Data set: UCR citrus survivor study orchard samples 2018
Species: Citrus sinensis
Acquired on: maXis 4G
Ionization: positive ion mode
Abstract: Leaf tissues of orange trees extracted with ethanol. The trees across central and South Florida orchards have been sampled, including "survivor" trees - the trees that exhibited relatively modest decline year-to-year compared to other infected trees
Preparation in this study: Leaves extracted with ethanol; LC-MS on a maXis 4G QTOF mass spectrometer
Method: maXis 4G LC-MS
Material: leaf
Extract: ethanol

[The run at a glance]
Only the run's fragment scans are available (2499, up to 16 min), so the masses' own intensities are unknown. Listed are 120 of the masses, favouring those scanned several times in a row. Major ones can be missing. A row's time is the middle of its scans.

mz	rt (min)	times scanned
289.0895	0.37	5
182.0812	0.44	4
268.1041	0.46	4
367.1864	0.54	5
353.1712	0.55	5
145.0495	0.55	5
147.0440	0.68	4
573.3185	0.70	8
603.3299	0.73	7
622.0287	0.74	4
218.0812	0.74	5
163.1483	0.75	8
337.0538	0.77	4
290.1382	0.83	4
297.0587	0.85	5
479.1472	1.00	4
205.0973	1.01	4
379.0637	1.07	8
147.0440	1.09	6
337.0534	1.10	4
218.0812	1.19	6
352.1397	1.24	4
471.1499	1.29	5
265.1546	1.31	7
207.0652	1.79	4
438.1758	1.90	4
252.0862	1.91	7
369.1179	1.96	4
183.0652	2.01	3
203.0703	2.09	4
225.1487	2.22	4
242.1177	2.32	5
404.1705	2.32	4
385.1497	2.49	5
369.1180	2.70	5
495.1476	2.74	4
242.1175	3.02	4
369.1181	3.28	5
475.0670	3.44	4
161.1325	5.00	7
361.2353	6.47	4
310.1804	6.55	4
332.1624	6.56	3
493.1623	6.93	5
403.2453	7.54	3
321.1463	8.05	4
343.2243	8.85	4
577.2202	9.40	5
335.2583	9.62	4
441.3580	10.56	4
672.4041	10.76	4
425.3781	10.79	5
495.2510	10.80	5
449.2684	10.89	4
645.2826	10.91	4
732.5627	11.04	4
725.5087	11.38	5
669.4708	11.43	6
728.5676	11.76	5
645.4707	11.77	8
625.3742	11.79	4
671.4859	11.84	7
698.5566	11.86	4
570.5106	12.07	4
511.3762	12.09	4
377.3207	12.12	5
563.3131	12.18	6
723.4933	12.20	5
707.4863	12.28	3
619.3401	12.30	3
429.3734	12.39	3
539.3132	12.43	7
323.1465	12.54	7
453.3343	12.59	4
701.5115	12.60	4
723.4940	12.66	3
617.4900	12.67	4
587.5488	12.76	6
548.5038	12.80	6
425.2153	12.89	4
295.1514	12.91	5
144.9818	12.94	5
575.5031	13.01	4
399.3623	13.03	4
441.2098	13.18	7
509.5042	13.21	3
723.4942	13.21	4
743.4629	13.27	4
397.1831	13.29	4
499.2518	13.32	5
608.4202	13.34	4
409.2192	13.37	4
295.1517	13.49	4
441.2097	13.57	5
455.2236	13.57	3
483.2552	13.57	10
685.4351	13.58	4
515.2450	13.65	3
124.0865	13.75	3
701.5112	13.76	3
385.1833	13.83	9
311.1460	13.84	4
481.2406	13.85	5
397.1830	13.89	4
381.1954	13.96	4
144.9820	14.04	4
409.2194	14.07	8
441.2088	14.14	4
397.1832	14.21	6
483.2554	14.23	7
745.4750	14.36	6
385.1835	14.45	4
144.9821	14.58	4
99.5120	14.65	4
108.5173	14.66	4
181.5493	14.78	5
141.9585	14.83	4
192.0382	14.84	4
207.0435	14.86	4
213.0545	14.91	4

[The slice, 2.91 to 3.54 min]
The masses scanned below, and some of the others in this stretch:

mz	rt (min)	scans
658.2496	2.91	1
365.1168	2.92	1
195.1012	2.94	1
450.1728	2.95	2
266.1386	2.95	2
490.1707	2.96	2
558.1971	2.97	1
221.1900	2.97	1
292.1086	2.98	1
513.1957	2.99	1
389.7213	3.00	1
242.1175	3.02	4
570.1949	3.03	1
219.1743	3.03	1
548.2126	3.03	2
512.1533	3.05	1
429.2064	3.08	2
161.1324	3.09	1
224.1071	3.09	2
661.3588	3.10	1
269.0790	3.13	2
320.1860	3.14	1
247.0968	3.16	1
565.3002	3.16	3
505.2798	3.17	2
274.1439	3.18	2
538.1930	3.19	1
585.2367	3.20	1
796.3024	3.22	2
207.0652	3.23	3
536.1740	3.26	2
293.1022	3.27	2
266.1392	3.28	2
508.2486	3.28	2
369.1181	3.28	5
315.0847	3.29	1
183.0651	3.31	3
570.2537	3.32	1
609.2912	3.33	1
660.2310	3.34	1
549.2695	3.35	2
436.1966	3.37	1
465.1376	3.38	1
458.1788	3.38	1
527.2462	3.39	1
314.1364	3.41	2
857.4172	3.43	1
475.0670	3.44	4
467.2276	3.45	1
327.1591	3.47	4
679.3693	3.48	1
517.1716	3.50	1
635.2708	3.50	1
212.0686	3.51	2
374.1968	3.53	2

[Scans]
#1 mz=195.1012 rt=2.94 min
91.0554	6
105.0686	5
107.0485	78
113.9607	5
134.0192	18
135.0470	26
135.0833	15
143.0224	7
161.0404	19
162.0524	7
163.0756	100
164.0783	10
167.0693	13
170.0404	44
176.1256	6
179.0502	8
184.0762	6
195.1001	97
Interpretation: Ion formula C11H15O3+; adduct and structure open. (p = 0.97).
Structure candidates for C11H14O3 [M+H]+, most likely first: 2,6-Dimethoxy-4-(1-propenyl)phenol, CC=Cc1cc(OC)c(O)c(OC)c1 0.07; 3,4-dihydro-5-methoxy-2-methyl-2H-1-benzopyran-4-ol, COC1CC(C)Oc2cccc(O)c21 0.06; none of these 0.87
Assigned peaks: 107.0485 C7H7O+ (C4H8O2 lost); 163.0756 C10H11O2+ (CH4O lost); 167.0693 C9H11O3+ (C2H4 lost); 195.1001 C11H15O3+ precursor

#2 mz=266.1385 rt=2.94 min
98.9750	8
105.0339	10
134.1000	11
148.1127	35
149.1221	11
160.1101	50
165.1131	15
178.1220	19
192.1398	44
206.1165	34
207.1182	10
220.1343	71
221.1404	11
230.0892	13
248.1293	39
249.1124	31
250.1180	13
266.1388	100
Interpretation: Ion formula C14H20NO4+; adduct and structure open. A better scan would help confirm this.

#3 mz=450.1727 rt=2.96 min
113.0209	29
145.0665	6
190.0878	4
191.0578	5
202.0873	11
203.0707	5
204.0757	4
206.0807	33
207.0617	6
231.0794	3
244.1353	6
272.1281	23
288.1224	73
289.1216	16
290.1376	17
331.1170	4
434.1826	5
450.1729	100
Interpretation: Ion C20H29NNaO9+, likely [M+Na]+ of C20H29NO9; structure open. A better scan would help confirm this. (p = 0.89).
Assigned peaks: 113.0209 C3H6NaO3+; 203.0707 C12H11O3+; 206.0807 C11H12NO3+; 207.0617 C9H12NaO4+; 231.0794 C17H11O+; 272.1281 C16H18NO3+; 288.1224 C16H18NO4+; 290.1376 C16H20NO4+; 331.1170 C18H19O6+; 450.1729 C20H29NNaO9+ precursor

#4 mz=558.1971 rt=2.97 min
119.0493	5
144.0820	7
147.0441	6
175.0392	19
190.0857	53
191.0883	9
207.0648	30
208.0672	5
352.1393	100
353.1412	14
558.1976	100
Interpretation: Best ion formula, uncertain: C28H32NO11+. (p = 0.76).
Assigned peaks: 119.0493 C8H7O+; 147.0441 C9H7O2+; 175.0392 C10H7O3+; 190.0857 C11H12NO2+; 207.0648 C11H11O4+; 352.1393 C17H22NO7+

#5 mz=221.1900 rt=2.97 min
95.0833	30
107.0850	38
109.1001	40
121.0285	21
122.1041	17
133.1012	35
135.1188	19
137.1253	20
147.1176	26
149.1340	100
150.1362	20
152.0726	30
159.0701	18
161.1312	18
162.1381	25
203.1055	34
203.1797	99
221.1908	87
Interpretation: Ion formula C15H25O+; adduct and structure open. Much of the strong signal is not assigned to this ion.

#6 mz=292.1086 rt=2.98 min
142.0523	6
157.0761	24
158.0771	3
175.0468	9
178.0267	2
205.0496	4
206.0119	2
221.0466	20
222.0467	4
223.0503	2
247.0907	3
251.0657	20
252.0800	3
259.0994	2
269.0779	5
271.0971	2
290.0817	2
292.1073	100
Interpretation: Best ion formula, uncertain: C17H14N3O2+. A better scan would help confirm this.

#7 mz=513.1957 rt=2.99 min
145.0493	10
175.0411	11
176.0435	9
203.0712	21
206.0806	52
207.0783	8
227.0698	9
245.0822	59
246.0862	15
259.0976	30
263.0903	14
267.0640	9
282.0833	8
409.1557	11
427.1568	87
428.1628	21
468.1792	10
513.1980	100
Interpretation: By mass alone: 145.0493 C6H9O4+.

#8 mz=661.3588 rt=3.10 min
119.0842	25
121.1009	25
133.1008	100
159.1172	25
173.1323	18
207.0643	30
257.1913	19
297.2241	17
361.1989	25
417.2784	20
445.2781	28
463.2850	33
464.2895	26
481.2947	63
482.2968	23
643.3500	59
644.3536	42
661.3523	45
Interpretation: Ion formula C36H53O11+; adduct and structure open. (p = 0.94).
Assigned peaks: 121.1009 C9H13+; 133.1008 C10H13+; 159.1172 C12H15+; 173.1323 C13H17+; 207.0643 C11H11O4+; 417.2784 C29H37O2+; 445.2781 C23H41O8+; 463.2850 C30H39O4+; 481.2947 C30H41O5+; 644.3536 C36H52O10+•; 661.3523 C36H53O11+ precursor

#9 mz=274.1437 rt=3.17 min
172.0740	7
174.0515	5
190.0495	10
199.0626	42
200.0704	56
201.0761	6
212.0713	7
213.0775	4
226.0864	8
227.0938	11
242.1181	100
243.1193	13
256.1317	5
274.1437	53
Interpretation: Ion C16H20NO3+, likely [M+H]+ of C16H19NO3; structure open.

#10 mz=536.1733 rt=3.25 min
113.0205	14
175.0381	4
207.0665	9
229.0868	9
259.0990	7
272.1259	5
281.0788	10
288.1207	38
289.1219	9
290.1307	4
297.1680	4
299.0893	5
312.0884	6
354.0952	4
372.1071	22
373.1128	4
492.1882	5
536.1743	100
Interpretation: Best ion formula, uncertain: C23H31NNaO12+. A better scan would help confirm this. (p = 0.69).
Assigned peaks: 113.0205 C3H6NaO3+; 175.0381 C10H7O3+; 207.0665 C14H9NO+•; 259.0990 C18H13NO+•; 272.1259 C14H19NNaO3+; 281.0788 C15H14NaO4+; 288.1207 C14H19NNaO4+; 297.1680 C16H25O5+; 299.0893 C15H16NaO5+; 354.0952 C17H17NNaO6+; 536.1743 C23H31NNaO12+ precursor

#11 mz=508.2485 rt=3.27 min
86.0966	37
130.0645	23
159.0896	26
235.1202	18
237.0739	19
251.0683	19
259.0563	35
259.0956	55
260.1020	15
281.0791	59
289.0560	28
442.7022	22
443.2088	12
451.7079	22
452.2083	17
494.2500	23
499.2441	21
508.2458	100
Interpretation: By mass alone: 130.0645 C9H8N+, 86.0966 C5H12N+. Often a marker: 130.0645 (indole methylene), 86.0966 (leucine or isoleucine immonium); isomers are possible.

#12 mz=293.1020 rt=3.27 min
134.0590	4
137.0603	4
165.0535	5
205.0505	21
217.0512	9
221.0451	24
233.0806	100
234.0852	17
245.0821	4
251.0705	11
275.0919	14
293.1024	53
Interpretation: Ion C15H17O6+, likely [M+H]+ of C15H16O6; structure open. A better scan would help confirm this. (p = 0.74).
Structure candidates for C15H16O6 [M+H]+, most likely first: LL-Z1640-6, COc1cc(O)c2c(=O)oc(CC(O)CC(C)=O)cc2c1 0.06; Phomonaphthalenone A, COc1cc(O)c2c(c1O)C1OC3(C)CC1C(CO3)C2=O 0.04; none of these 0.90
Assigned peaks: 137.0603 C8H9O2+; 165.0535 C9H9O3+; 233.0806 C13H13O4+ (C2H4O2 lost); 275.0919 C15H15O5+ (H2O lost); 293.1024 C15H17O6+ precursor

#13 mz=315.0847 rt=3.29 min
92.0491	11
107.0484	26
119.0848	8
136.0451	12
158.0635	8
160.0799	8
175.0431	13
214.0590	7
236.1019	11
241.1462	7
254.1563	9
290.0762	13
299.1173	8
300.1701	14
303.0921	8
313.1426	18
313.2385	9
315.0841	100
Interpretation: Comes out with scan 12, and together they fit one molecule, C15H16O6, as [M+H]+ there and [M+Na]+ here. From this scan alone: By mass alone: 119.0848 C9H11+, 92.0491 C6H6N+.

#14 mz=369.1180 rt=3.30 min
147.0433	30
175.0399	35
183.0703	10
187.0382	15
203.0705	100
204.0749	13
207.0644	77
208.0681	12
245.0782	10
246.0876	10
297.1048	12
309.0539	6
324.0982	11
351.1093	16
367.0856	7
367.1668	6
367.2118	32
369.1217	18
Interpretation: Ion C17H21O9+, likely [M+H-H2O]+ of C17H22O10; structure open. A better scan would help confirm this. (p = 0.82).
Assigned peaks: 147.0433 C9H7O2+; 187.0382 C11H7O3+; 203.0705 C12H11O3+; 207.0644 C11H11O4+; 369.1217 C17H21O9+ precursor

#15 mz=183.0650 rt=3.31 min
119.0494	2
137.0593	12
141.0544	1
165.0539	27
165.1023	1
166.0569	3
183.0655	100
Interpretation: Tentatively 3,5-Dihydroxyphenylpropionoic acid, O=C(O)CCc1cc(O)cc(O)c1 (C9H10O4, [M+H]+). (p = 0.60).
Structure candidates for C9H10O4 [M+H]+, most likely first: 3,5-Dihydroxyphenylpropionoic acid, O=C(O)CCc1cc(O)cc(O)c1 0.60; none of these 0.40
Assigned peaks: 119.0494 C8H7O+ (CH2O2 + H2O lost); 137.0593 C8H9O2+ (CH2O2 lost); 141.0544 C7H9O3+ (C2H2O lost); 165.0539 C9H9O3+ (H2O lost); 183.0655 C9H11O4+ precursor

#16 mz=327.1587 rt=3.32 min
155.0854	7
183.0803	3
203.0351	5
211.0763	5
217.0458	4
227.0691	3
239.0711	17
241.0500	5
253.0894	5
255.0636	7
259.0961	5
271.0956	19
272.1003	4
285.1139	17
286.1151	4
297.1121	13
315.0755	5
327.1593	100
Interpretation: Ion formula C20H23O4+; adduct and structure open. A better scan would help confirm this.

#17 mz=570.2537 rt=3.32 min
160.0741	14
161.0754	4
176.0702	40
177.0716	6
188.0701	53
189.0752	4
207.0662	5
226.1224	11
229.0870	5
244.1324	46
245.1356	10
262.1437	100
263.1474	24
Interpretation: Ion C27H40NO12+, likely [M+H]+ of C27H39NO12; structure open. (p = 0.95).
Assigned peaks: 176.0702 C10H10NO2+; 188.0701 C11H10NO2+; 226.1224 C15H16NO+; 244.1324 C15H18NO2+; 262.1437 C15H20NO3+

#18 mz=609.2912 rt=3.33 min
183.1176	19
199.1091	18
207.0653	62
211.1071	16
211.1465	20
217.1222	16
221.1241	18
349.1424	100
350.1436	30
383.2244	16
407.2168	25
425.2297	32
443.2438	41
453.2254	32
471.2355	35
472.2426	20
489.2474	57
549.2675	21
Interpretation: Best ion formula, uncertain: C31H45O12+. A better scan would help confirm this.

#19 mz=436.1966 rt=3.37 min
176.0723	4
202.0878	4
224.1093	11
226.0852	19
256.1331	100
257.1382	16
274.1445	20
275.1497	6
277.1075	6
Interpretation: Ion C22H30NO8+, likely [M+H]+ of C22H29NO8; structure open. (p = 0.97). Likely class: Quinolines and derivatives.
Assigned peaks: 226.0852 C14H12NO2+; 256.1331 C16H18NO2+; 277.1075 C15H17O5+

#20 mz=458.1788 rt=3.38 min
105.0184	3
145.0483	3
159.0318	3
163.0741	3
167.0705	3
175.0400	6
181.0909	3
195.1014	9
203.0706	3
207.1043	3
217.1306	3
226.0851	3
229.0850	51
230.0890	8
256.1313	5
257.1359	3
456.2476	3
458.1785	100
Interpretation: Elutes with scan 19, and the two masses fit one molecule, C22H29NO8, as [M+H]+ there and [M+Na]+ here. So this ion is probably C22H29NNaO8+.
Assigned peaks: 105.0184 C3H5O4+; 145.0483 C6H9O4+; 163.0741 C10H11O2+; 167.0705 C9H11O3+; 195.1014 C11H15O3+; 203.0706 C12H11O3+; 226.0851 C14H12NO2+; 229.0850 C14H13O3+; 256.1313 C14H19NNaO2+; 257.1359 C11H22NaO5+; 458.1785 C22H29NNaO8+ precursor

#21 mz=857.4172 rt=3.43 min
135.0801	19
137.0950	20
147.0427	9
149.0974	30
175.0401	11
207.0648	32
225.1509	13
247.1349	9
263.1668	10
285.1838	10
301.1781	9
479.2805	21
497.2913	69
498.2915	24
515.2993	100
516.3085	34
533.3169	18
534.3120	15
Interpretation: Ion C42H65O18+, likely [M+H]+ of C42H64O18; structure open. (p = 0.79). Likely class: Steroids and steroid derivatives.
Assigned peaks: 135.0801 C9H11O+; 137.0950 C9H13O+; 207.0648 C11H11O4+; 285.1838 C19H25O2+; 515.2993 C30H43O7+; 516.3085 C30H44O7+•; 533.3169 C23H49O13+

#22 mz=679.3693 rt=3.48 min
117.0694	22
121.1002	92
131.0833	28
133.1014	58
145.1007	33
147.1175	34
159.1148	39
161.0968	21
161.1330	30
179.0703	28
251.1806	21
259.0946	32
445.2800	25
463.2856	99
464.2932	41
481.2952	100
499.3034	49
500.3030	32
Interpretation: Ion formula C36H55O12+; adduct and structure open. (p = 0.93).
Assigned peaks: 117.0694 C9H9+; 121.1002 C9H13+; 133.1014 C10H13+; 145.1007 C11H13+; 147.1175 C11H15+; 161.1330 C12H17+; 179.0703 C10H11O3+; 445.2800 C23H41O8+; 481.2952 C30H41O5+; 499.3034 C30H43O6+

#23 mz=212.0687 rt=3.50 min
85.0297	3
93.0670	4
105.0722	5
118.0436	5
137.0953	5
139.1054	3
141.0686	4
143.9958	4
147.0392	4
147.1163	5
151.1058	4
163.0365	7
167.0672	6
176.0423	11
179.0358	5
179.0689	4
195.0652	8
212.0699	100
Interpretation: Unknown.

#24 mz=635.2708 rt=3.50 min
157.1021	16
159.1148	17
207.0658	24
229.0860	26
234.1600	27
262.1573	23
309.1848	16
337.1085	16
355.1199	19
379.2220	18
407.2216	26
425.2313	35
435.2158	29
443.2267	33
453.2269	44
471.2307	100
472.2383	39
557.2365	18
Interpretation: Best ion formula, uncertain: C32H43O13+. A better scan would help confirm this.

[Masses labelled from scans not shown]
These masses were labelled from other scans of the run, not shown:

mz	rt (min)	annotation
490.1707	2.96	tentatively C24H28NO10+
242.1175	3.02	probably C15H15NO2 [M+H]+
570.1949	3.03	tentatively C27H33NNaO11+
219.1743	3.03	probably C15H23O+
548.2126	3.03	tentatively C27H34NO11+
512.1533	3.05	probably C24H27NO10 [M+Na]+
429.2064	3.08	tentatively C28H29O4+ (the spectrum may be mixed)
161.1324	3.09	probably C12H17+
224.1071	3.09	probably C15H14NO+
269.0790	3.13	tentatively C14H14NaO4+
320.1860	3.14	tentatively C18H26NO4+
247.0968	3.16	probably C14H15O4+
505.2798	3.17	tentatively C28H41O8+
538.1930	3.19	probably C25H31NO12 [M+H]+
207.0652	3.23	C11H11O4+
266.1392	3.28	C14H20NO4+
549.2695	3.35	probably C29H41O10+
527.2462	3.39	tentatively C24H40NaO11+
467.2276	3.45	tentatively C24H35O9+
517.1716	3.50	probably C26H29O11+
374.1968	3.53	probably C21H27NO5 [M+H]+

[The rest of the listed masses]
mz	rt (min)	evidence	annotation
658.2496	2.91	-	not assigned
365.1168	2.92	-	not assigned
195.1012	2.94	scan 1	C11H15O3+
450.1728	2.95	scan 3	probably C20H29NO9 [M+Na]+
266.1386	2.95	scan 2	probably C14H20NO4+
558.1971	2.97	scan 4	tentatively C28H32NO11+
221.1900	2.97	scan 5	probably C15H25O+ (the spectrum may be mixed)
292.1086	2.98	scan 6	tentatively C17H14N3O2+
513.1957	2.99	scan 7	not assigned
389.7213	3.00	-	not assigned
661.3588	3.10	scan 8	C36H53O11+
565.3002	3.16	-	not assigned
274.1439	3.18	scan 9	probably C16H19NO3 [M+H]+
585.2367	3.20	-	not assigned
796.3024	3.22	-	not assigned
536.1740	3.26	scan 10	tentatively C23H31NNaO12+
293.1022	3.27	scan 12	probably C15H16O6 [M+H]+
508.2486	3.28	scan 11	not assigned
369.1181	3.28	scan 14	probably C17H22O10 [M+H-H2O]+
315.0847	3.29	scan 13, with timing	probably [M+Na]+ of the molecule that gives 293.1022 (C15H16O6)
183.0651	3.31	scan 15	tentatively 3,5-Dihydroxyphenylpropionoic acid, C9H10O4 [M+H]+
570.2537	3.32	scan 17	probably C27H39NO12 [M+H]+
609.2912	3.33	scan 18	tentatively C31H45O12+
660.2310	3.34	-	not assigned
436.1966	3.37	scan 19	probably C22H29NO8 [M+H]+
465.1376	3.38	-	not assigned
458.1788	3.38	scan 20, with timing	probably [M+Na]+ of the molecule that gives 436.1966 (C22H29NO8)
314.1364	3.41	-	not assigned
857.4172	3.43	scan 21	probably C42H64O18 [M+H]+
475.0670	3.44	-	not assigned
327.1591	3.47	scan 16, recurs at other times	probably C20H23O4+ (perhaps background, or a peak's tail)
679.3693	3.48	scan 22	C36H55O12+
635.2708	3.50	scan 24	tentatively C32H43O13+
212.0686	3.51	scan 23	not assigned

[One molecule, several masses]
- At 3.27 min, 2 masses probably come from one molecule, C15H16O6: 293.1022 [M+H]+ and 315.0847 [M+Na]+.
- At 3.37 min, 2 masses probably come from one molecule, C22H29NO8: 436.1966 [M+H]+ and 458.1788 [M+Na]+.